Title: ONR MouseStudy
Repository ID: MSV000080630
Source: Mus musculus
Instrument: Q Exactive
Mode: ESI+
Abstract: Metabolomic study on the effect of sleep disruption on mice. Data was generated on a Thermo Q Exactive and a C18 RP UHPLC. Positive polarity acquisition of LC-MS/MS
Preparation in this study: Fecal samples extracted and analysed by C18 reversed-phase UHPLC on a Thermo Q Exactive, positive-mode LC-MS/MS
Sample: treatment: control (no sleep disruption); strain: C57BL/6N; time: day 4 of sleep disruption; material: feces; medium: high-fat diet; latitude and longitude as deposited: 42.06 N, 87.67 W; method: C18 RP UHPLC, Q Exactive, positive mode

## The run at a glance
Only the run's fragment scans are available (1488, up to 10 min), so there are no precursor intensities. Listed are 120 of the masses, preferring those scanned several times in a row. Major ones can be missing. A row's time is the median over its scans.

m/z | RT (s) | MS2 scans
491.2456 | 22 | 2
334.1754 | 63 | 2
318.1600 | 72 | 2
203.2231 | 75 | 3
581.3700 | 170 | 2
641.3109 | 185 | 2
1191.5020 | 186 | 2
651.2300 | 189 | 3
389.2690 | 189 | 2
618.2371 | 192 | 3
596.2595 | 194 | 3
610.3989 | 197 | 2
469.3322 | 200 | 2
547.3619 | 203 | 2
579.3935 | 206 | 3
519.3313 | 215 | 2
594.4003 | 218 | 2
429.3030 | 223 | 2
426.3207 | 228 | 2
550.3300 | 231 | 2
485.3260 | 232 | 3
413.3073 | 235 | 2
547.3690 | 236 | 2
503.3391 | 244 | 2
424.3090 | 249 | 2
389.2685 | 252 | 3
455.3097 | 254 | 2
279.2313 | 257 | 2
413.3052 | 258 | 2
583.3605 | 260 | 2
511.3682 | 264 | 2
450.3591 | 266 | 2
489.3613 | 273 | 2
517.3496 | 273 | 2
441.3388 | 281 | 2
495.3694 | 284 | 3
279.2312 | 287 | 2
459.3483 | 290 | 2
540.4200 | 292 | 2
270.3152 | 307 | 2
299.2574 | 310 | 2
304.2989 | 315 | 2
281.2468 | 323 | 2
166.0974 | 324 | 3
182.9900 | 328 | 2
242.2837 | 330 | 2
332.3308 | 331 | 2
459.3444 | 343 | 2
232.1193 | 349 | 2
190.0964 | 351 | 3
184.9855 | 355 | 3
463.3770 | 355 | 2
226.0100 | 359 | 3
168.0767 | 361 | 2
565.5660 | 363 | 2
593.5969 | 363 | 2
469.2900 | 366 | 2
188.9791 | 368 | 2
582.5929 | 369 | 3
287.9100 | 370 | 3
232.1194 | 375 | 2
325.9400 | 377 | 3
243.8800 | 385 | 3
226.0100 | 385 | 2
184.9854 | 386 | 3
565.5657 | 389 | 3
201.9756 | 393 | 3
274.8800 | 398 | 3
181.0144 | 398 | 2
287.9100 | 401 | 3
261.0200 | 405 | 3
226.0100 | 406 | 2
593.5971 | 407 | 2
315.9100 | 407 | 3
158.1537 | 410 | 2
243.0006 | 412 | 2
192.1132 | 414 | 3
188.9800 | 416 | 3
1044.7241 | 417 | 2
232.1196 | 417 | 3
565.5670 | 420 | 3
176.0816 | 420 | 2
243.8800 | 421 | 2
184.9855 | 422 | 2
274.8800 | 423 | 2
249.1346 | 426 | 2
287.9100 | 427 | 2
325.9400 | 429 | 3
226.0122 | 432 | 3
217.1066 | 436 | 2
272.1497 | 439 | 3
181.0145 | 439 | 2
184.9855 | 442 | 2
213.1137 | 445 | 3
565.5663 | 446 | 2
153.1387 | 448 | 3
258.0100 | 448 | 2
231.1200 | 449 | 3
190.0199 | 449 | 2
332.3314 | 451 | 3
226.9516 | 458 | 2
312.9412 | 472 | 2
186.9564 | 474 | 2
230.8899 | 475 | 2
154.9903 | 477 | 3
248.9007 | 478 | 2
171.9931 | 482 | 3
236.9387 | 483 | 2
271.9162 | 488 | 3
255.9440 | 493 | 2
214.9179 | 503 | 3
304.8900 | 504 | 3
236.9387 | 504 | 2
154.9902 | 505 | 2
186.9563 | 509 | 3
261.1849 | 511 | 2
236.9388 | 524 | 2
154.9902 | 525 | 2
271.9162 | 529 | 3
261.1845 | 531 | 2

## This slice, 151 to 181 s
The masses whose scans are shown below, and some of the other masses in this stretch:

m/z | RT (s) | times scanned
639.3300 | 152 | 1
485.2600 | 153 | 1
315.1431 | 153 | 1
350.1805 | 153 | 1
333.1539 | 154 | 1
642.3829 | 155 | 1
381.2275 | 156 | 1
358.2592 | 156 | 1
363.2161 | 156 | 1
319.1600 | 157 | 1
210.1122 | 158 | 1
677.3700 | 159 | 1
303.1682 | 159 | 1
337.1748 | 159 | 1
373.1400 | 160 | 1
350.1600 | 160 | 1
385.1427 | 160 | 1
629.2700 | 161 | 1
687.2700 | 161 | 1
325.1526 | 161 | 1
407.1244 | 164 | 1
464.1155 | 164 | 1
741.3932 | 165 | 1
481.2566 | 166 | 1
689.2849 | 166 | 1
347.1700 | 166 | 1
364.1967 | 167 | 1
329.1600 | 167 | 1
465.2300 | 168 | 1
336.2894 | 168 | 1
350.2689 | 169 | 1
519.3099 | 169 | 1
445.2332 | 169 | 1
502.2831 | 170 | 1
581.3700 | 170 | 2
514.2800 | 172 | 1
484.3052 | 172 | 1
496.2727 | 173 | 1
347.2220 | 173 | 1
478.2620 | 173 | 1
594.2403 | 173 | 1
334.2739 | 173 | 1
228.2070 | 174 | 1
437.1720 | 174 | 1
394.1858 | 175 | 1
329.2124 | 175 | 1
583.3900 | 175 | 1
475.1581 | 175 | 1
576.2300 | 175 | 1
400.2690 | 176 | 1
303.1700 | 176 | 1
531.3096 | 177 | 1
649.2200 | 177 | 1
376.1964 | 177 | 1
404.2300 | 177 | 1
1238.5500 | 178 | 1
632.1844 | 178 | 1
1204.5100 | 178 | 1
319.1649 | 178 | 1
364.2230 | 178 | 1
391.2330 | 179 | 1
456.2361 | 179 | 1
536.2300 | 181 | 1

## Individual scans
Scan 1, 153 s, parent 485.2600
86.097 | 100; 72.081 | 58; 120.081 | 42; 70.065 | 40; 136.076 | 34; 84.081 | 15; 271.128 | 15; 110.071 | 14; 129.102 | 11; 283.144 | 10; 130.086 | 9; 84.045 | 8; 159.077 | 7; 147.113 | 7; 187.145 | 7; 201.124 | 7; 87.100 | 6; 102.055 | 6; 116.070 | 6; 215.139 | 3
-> Ion formula probably C22H37N4O8+.
Assigned peaks: 70.065 C4H8N+ | 72.081 C4H10N+ | 84.045 C4H6NO+ | 84.081 C5H10N+ | 86.097 C5H12N+ | 102.055 C4H8NO2+ | 110.071 C5H8N3+ | 116.070 C5H10NO2+ | 120.081 C8H10N+ | 129.102 C6H13N2O+ | 130.086 C6H12NO2+ | 136.076 C8H10NO+ | 147.113 C6H15N2O2+ | 159.077 C6H11N2O3+ | 187.145 C9H19N2O2+ | 201.124 C9H17N2O3+ | 271.128 C12H19N2O5+

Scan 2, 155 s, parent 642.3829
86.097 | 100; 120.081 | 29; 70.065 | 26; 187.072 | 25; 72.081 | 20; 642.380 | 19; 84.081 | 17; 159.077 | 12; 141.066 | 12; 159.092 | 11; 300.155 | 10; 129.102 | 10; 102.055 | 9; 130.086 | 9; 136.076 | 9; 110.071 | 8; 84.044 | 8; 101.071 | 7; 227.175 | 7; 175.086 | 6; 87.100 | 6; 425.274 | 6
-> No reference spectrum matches. Formula: undetermined. Low-mass fragments fit 159.092 C10H11N2+, 120.081 C8H10N+, 102.055 C4H8NO2+, 101.071 C4H9N2O+, 86.097 C5H12N+, 84.081 C5H10N+, 84.044 C4H6NO+, 72.081 C4H10N+, 70.065 C4H8N+.

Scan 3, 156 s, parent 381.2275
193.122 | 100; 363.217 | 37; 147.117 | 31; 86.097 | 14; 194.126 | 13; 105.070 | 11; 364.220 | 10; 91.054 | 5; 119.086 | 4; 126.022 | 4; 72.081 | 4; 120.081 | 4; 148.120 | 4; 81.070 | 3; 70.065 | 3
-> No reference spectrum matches. Ranked ion formulas (unconfirmed): C22H29N4O2+ 0.40. Losses from the precursor: H2O to 363.217. Low-mass fragments fit 147.117 C11H15+, 105.070 C8H9+, 86.097 C5H12N+.

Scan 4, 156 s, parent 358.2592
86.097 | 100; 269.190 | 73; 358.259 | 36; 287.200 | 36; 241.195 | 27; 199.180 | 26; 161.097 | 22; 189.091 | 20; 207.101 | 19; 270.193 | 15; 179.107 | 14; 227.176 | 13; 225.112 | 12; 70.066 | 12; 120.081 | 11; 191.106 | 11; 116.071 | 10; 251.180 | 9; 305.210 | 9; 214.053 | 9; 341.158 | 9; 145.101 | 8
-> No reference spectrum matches. Ranked ion formulas (unconfirmed): C19H36NO5+ 0.30. Low-mass fragments fit 145.101 C11H13+, 120.081 C8H10N+, 116.071 C5H10NO2+, 86.097 C5H12N+, 70.066 C4H8N+.

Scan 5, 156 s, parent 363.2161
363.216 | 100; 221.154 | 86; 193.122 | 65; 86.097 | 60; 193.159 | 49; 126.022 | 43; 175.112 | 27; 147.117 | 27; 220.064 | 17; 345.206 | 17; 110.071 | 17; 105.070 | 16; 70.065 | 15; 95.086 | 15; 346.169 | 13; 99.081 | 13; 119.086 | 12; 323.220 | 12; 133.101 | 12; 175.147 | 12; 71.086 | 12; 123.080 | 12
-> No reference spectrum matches. Formula: undetermined. Losses from the precursor: H2O to 345.206. Low-mass fragments fit 147.117 C11H15+, 133.101 C10H13+, 119.086 C9H11+, 105.070 C8H9+, 95.086 C7H11+, 86.097 C5H12N+, 71.086 C5H11+, 70.065 C4H8N+.

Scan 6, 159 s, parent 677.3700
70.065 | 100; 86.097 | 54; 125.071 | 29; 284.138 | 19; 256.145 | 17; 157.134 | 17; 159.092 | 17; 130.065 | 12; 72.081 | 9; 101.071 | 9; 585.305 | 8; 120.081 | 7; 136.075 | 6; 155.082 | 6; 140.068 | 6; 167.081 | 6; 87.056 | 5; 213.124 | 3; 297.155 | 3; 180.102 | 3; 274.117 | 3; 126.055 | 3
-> Ion formula probably C36H49N6O7+. This spectrum alone may not be enough to confirm it.
Assigned peaks: 70.065 C4H8N+ | 72.081 C4H10N+ | 86.097 C5H12N+ | 87.056 C3H7N2O+ | 101.071 C4H9N2O+ | 120.081 C8H10N+ | 125.071 C6H9N2O+ | 130.065 C9H8N+ | 136.075 C8H10NO+ | 155.082 C7H11N2O2+ | 157.134 C8H17N2O+ | 159.092 C10H11N2+ | 167.081 C8H11N2O2+ | 256.145 C15H18N3O+

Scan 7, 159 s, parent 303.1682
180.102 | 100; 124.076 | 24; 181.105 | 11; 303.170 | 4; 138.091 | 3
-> Ion formula probably C17H23N2O3+.
Assigned peaks: 124.076 C7H10NO+ | 180.102 C10H14NO2+ | 303.170 precursor

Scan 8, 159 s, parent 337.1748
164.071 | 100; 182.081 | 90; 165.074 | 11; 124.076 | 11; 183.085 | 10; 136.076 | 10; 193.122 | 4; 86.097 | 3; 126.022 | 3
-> Ion formula probably C17H25N2O5+. This ion alone may not settle the call.
Assigned peaks: 124.076 C7H10NO+ | 136.076 C8H10NO+ | 164.071 C9H10NO2+ | 182.081 C9H12NO3+ | 193.122 C12H17O2+

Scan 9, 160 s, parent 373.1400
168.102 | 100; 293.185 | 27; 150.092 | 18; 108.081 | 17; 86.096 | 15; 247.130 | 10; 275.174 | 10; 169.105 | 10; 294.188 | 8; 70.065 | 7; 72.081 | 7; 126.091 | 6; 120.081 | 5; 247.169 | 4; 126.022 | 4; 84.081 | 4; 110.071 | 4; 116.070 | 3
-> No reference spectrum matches. Formula: undetermined. Losses from the precursor: SO3 to 293.185. Low-mass fragments fit 120.081 C8H10N+, 108.081 C7H10N+, 86.096 C5H12N+, 72.081 C4H10N+, 70.065 C4H8N+.

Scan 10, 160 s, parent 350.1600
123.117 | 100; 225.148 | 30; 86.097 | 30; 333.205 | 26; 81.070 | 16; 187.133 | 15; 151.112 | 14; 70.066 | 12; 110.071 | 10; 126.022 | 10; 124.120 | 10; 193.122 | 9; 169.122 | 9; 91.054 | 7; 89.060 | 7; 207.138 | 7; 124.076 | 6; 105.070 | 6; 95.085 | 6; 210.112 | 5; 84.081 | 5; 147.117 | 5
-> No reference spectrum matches. Ranked ion formulas (unconfirmed): C18H24NO6+ 0.37. Low-mass fragments fit 147.117 C11H15+, 123.117 C9H15+, 105.070 C8H9+, 95.085 C7H11+, 91.054 C7H7+, 89.060 C4H9O2+, 86.097 C5H12N+, 84.081 C5H10N+, 81.070 C6H9+, 70.066 C4H8N+.

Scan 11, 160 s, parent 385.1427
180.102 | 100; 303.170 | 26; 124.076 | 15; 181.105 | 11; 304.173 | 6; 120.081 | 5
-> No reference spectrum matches. Ranked ion formulas (unconfirmed): C17H25N2O6S+ 0.25. Low-mass fragments fit 120.081 C8H10N+.

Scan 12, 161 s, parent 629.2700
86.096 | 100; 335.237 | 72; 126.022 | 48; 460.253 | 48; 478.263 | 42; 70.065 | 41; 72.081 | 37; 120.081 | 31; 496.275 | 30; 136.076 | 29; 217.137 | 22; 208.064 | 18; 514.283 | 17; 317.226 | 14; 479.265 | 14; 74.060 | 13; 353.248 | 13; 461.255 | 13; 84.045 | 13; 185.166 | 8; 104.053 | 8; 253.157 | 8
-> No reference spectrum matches. Formula: undetermined. Low-mass fragments fit 120.081 C8H10N+, 86.096 C5H12N+, 84.045 C4H6NO+, 74.060 C3H8NO+, 72.081 C4H10N+, 70.065 C4H8N+.

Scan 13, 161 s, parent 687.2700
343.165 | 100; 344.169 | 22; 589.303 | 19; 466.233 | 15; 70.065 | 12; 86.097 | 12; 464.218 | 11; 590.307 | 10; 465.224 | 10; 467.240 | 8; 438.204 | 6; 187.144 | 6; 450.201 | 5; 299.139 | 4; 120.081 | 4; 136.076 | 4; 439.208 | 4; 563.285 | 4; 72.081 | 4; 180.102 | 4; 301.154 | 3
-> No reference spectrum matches. Formula: undetermined. Low-mass fragments fit 86.097 C5H12N+, 70.065 C4H8N+.

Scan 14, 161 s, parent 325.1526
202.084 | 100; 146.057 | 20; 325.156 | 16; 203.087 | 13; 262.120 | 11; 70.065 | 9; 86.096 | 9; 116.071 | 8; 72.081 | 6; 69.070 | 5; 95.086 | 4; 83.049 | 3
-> Ion formula probably C17H22N2NaO3+. A better scan would help confirm this.
Assigned peaks: 69.070 C5H9+ | 70.065 C4H8N+ | 72.081 C4H10N+ | 86.096 C5H12N+ | 116.071 C5H10NO2+ | 146.057 C7H9NNaO+ | 202.084 C10H13NNaO2+ | 262.120 C16H17NNaO+ | 325.156 precursor

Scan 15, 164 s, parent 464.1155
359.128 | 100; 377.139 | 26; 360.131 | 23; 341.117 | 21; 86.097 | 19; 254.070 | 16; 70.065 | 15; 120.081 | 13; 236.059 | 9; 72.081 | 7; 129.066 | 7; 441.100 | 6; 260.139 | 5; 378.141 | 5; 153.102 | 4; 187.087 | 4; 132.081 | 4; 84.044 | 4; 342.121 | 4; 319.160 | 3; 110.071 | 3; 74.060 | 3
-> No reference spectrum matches. Formula: undetermined. Low-mass fragments fit 129.066 C5H9N2O2+, 120.081 C8H10N+, 86.097 C5H12N+, 72.081 C4H10N+, 70.065 C4H8N+.

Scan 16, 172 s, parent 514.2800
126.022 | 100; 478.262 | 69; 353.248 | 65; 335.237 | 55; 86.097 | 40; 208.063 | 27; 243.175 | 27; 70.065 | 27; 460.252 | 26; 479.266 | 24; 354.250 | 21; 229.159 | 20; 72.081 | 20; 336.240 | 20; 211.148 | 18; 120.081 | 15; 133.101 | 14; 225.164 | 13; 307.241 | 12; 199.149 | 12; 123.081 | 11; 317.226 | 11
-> [M+H]+ of C26H43NO7S; best candidate, uncertain: 7-oxo-taurodeoxycholate, CC(CCC(=O)NCCS(=O)(=O)O)C1CCC2C3C(=O)CC4CC(O)CCC4(C)C3CC(O)C12C. Class: Steroids and steroid derivatives.
Assigned peaks: 70.065 C4H8N+ | 72.081 C4H10N+ | 86.097 C5H12N+ | 120.081 C8H10N+ | 123.081 C8H11O+ | 126.022 C2H8NO3S+ | 133.101 C10H13+ | 199.149 C15H19+ | 208.063 C7H14NO4S+ | 211.148 C16H19+ | 225.164 C17H21+ | 229.159 C16H21O+ | 243.175 C17H23O+ | 307.241 C23H31+ | 317.226 C24H29+ | 335.237 C24H31O+ | 353.248 C24H33O2+ | 460.252 C26H38NO4S+ | 478.262 C26H40NO5S+
Possible structures for C26H43NO7S [M+H]+ (probability): 7-oxo-taurodeoxycholate, CC(CCC(=O)NCCS(=O)(=O)O)C1CCC2C3C(=O)CC4CC(O)CCC4(C)C3CC(O)C12C (0.63) | none of these (0.37)

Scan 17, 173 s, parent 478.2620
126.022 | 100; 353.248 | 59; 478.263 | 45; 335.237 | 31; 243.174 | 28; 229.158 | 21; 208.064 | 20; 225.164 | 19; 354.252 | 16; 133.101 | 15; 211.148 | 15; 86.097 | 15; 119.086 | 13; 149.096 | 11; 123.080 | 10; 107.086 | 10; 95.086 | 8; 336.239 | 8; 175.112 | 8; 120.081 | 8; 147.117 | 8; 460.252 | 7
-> Elutes with scan 16, and together they fit one molecule, C26H43NO7S, as [M+H]+ there and [M+H-2H2O]+ here. So this ion is probably C26H40NO5S+.
Assigned peaks: 86.097 C5H12N+ | 95.086 C7H11+ | 107.086 C8H11+ | 119.086 C9H11+ | 120.081 C8H10N+ | 123.080 C8H11O+ | 126.022 C2H8NO3S+ | 133.101 C10H13+ | 147.117 C11H15+ | 149.096 C10H13O+ | 175.112 C12H15O+ | 208.064 C7H14NO4S+ | 211.148 C16H19+ | 225.164 C17H21+ | 229.158 C16H21O+ | 243.174 C17H23O+ | 335.237 C24H31O+ | 353.248 C24H33O2+ | 460.252 C26H38NO4S+ | 478.263 precursor
Possible structures (probability): CC(CCC(=O)NCCS(=O)(=O)O)C1CCC2C3C=CC4CC(=O)CCC4(C)C3CC(O)C12C as [M+H-H2O]+ (in silico) (0.07) | CC(CCC(=O)NCCS(=O)(=O)O)C1CCC2=C3CCC4CC(=O)CCC4(C)C3C=CC21C as [M+H]+ (in silico) (0.04) | none of these (0.89)

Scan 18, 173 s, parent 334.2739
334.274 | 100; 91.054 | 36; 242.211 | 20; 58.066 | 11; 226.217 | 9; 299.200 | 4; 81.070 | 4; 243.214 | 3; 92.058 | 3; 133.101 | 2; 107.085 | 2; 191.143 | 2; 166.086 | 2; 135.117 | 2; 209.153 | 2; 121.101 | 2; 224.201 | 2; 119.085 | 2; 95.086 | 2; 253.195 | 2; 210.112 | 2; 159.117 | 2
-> Ion C21H36NO2+, likely [M]+ of C21H36NO2; structure open.
Assigned peaks: 58.066 C3H8N+ | 81.070 C6H9+ | 91.054 C7H7+ | 95.086 C7H11+ | 107.085 C8H11+ | 119.085 C9H11+ | 133.101 C10H13+ | 135.117 C10H15+ | 159.117 C12H15+ | 166.086 C9H12NO2+ | 191.143 C13H19O+ | 209.153 C13H21O2+ | 224.201 C14H26NO+ | 226.217 C14H28NO+ | 242.211 C14H28NO2+ | 253.195 C19H25+ | 334.274 precursor
Possible structures for C21H36NO2 [M]+ (probability): C[N+](C)(CCCCCCCCCCCC(=O)O)Cc1ccccc1 (in silico) (0.22) | none of these (0.78)

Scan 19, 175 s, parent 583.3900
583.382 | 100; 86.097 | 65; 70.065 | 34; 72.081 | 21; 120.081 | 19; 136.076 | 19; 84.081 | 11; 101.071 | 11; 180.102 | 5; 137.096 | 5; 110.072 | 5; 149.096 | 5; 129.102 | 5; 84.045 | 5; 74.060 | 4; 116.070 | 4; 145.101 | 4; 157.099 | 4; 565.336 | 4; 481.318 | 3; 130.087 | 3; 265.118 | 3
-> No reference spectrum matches. Ranked ion formulas (unconfirmed): C38H51N2O3+ 0.15. Low-mass fragments fit 145.101 C11H13+, 120.081 C8H10N+, 116.070 C5H10NO2+, 101.071 C4H9N2O+, 86.097 C5H12N+, 84.081 C5H10N+, 84.045 C4H6NO+, 74.060 C3H8NO+, 72.081 C4H10N+, 70.065 C4H8N+.

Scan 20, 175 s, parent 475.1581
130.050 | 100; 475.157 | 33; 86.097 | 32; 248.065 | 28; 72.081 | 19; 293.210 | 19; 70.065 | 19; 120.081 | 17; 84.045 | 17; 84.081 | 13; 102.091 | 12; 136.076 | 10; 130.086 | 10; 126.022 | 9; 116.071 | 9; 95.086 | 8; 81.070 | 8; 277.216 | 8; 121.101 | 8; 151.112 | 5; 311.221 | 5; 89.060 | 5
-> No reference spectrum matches. Formula: undetermined. Low-mass fragments fit 130.050 C5H8NO3+, 120.081 C8H10N+, 116.071 C5H10NO2+, 95.086 C7H11+, 86.097 C5H12N+, 84.081 C5H10N+, 84.045 C4H6NO+, 81.070 C6H9+, 72.081 C4H10N+, 70.065 C4H8N+.

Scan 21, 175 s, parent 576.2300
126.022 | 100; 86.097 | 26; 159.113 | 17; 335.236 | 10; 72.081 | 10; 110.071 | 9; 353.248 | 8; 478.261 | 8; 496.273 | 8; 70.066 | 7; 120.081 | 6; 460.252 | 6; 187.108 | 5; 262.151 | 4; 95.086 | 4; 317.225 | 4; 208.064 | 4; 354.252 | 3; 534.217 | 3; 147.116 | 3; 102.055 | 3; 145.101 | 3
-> Ion formula probably C26H42NO9S2+. This ion alone may not settle the call.
Assigned peaks: 70.066 C4H8N+ | 72.081 C4H10N+ | 86.097 C5H12N+ | 120.081 C8H10N+ | 126.022 C2H8NO3S+ | 335.236 C24H31O+ | 353.248 C24H33O2+ | 478.261 C26H40NO5S+ | 496.273 C26H42NO6S+

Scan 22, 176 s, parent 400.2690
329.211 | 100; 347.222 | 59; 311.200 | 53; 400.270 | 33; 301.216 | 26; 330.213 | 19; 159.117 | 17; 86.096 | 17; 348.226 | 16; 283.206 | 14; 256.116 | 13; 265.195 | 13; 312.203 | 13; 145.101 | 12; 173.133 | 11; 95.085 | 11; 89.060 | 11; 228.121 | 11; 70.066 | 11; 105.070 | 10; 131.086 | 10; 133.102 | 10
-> Ion C21H38NO6+, likely [M+NH4]+ of C21H34O6; structure open. Class: Steroids and steroid derivatives.
Assigned peaks: 95.085 C7H11+ | 105.070 C8H9+ | 131.086 C10H11+ | 133.102 C10H13+ | 145.101 C11H13+ | 159.117 C12H15+ | 173.133 C13H17+ | 265.195 C20H25+ | 283.206 C20H27O+ | 301.216 C20H29O2+ | 311.200 C21H27O2+ | 329.211 C21H29O3+ | 347.222 C21H31O4+ | 400.270 precursor

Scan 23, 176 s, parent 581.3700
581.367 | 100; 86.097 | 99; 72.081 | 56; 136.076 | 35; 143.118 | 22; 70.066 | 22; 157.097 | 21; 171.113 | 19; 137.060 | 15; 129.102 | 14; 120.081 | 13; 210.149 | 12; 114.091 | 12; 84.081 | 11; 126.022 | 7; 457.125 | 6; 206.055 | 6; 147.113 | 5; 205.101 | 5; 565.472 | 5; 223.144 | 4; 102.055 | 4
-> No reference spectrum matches. Formula: undetermined. Low-mass fragments fit 120.081 C8H10N+, 86.097 C5H12N+, 84.081 C5H10N+, 72.081 C4H10N+, 70.066 C4H8N+.

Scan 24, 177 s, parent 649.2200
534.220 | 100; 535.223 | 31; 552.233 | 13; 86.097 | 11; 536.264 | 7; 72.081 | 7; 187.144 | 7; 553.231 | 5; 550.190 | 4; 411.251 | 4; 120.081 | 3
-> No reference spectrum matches. Formula: undetermined. Low-mass fragments fit 86.097 C5H12N+, 72.081 C4H10N+.

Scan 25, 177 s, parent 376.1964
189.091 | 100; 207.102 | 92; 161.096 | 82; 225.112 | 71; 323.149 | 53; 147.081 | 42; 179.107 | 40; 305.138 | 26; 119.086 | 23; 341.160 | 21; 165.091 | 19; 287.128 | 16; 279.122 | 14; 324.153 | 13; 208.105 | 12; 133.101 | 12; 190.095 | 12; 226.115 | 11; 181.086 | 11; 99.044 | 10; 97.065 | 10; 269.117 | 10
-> Ion formula probably C17H30NO8+.
Assigned peaks: 97.065 C6H9O+ | 99.044 C5H7O2+ | 119.086 C9H11+ | 133.101 C10H13+ | 147.081 C10H11O+ | 161.096 C11H13O+ | 165.091 C10H13O2+ | 179.107 C11H15O2+ | 181.086 C10H13O3+ | 189.091 C12H13O2+ | 225.112 C12H17O4+ | 279.122 C15H19O5+ | 287.128 C17H19O4+ | 305.138 C17H21O5+ | 323.149 C17H23O6+ | 341.160 C17H25O7+

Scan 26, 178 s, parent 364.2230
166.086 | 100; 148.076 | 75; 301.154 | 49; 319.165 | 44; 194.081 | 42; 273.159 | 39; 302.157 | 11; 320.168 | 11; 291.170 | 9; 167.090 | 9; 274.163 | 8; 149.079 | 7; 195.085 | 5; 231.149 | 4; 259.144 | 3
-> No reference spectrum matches. Ranked ion formulas (unconfirmed): C19H30N3O4+ 0.37. Losses from the precursor: C2H7N to 319.165, C3H9NO2 to 273.159.

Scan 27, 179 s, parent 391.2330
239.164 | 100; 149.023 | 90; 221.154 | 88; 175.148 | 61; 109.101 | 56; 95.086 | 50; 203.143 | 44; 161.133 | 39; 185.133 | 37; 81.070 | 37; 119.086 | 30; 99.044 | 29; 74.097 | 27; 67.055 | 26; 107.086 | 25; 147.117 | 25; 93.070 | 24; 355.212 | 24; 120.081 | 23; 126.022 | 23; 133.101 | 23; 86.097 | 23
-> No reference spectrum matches. Ranked ion formulas (unconfirmed): C20H31N4O4+ 0.09. Losses from the precursor: 2 H2O to 355.212. Low-mass fragments fit 161.133 C12H17+, 147.117 C11H15+, 133.101 C10H13+, 120.081 C8H10N+, 119.086 C9H11+, 109.101 C8H13+, 107.086 C8H11+, 95.086 C7H11+, 93.070 C7H9+, 86.097 C5H12N+, 81.070 C6H9+, 74.097 C4H12N+, 67.055 C5H7+.

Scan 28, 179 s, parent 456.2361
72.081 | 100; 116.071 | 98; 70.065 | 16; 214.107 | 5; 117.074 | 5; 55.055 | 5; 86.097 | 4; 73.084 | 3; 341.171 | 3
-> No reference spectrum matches. Ranked ion formulas (unconfirmed): C19H39NO9P+ 0.53. If right, neutral C19H38NO9P, [M+H]+. If C19H39NO9P+: assigned product ions: 214.107 C10H16NO4+, 116.071 C5H10NO2+, 86.097 C5H12N+, 72.081 C4H10N+, 70.065 C4H8N+, 55.055 C4H7+.

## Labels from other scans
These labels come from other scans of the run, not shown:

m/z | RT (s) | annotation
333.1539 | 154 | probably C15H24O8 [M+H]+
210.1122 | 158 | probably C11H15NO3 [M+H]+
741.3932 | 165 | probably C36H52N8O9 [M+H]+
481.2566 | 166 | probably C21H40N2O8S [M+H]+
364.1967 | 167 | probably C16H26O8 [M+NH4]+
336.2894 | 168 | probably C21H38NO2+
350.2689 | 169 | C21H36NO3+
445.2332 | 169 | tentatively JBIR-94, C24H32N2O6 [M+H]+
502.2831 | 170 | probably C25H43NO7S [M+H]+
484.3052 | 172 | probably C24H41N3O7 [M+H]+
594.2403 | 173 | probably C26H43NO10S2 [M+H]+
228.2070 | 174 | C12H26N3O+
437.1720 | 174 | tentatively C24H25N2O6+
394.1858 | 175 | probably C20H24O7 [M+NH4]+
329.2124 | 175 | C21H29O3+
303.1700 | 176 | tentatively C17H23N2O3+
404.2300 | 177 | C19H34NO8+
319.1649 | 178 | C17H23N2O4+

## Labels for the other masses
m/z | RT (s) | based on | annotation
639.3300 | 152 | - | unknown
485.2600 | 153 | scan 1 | tentatively C22H37N4O8+
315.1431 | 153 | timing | probably [M+H-H2O]+ of the molecule that gives 333.1539 (C15H24O8)
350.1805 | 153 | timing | probably [M+NH4]+ of the molecule that gives 333.1539 (C15H24O8)
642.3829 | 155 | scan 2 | unknown
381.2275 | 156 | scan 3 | unknown
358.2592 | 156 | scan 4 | unknown
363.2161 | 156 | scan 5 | unknown
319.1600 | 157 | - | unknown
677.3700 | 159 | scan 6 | tentatively C36H49N6O7+
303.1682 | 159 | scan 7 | tentatively C17H23N2O3+
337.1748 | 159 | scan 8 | tentatively C17H25N2O5+
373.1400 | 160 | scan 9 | unknown
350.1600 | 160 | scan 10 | unknown
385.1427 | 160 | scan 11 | unknown
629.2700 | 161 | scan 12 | unknown
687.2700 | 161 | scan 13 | unknown
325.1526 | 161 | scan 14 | tentatively C17H22N2NaO3+
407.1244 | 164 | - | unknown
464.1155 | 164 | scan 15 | unknown
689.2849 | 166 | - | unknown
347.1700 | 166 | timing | probably [M+H]+ of the molecule that gives 364.1967 (C16H26O8)
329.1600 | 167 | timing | probably [M+H-H2O]+ of the molecule that gives 364.1967 (C16H26O8)
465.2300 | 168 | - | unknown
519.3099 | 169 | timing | probably [M+NH4]+ of the molecule that gives 502.2831 (C25H43NO7S)
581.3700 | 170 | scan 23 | unknown
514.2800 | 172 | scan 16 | tentatively 7-oxo-taurodeoxycholate, C26H43NO7S [M+H]+
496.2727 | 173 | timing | probably [M+H-H2O]+ of the molecule that gives 514.2800 (tentatively 7-oxo-taurodeoxycholate)
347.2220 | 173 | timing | probably [M+H-2H2O]+ of the molecule that gives 400.2690 (C21H34O6)
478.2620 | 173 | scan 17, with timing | probably [M+H-2H2O]+ of the molecule that gives 514.2800 (tentatively 7-oxo-taurodeoxycholate)
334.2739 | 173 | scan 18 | probably C21H36NO2 [M]+
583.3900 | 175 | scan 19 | unknown
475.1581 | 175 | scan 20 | unknown
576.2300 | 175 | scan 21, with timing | probably [M+H-H2O]+ of the molecule that gives 594.2403 (C26H43NO10S2)
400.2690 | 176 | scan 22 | probably C21H34O6 [M+NH4]+
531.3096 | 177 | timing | probably [M+NH4]+ of the molecule that gives 514.2800 (tentatively 7-oxo-taurodeoxycholate)
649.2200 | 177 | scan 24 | unknown
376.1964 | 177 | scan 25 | tentatively C17H30NO8+
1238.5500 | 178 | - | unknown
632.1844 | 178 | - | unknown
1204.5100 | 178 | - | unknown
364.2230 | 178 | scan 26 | unknown
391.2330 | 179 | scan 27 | unknown
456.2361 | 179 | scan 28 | unknown
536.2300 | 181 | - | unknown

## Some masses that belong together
- At 154 s, 3 masses probably come from one molecule, C15H24O8: 333.1539 [M+H]+, 350.1805 [M+NH4]+ and 315.1431 [M+H-H2O]+.
- At 167 s, 3 masses probably come from one molecule, C16H26O8: 364.1967 [M+NH4]+, 347.1700 [M+H]+ and 329.1600 [M+H-H2O]+.
- At 170 s, 2 masses probably come from one molecule, C25H43NO7S: 502.2831 [M+H]+ and 519.3099 [M+NH4]+.
- At 172 s, 4 masses probably come from one molecule, tentatively 7-oxo-taurodeoxycholate (C26H43NO7S): 514.2800 [M+H]+, 531.3096 [M+NH4]+, 496.2727 [M+H-H2O]+ and 478.2620 [M+H-2H2O]+.
- At 173 s, 2 masses probably come from one molecule, C26H43NO10S2: 594.2403 [M+H]+ and 576.2300 [M+H-H2O]+.
- At 176 s, 2 masses probably come from one molecule, C21H34O6: 400.2690 [M+NH4]+ and 347.2220 [M+H-2H2O]+.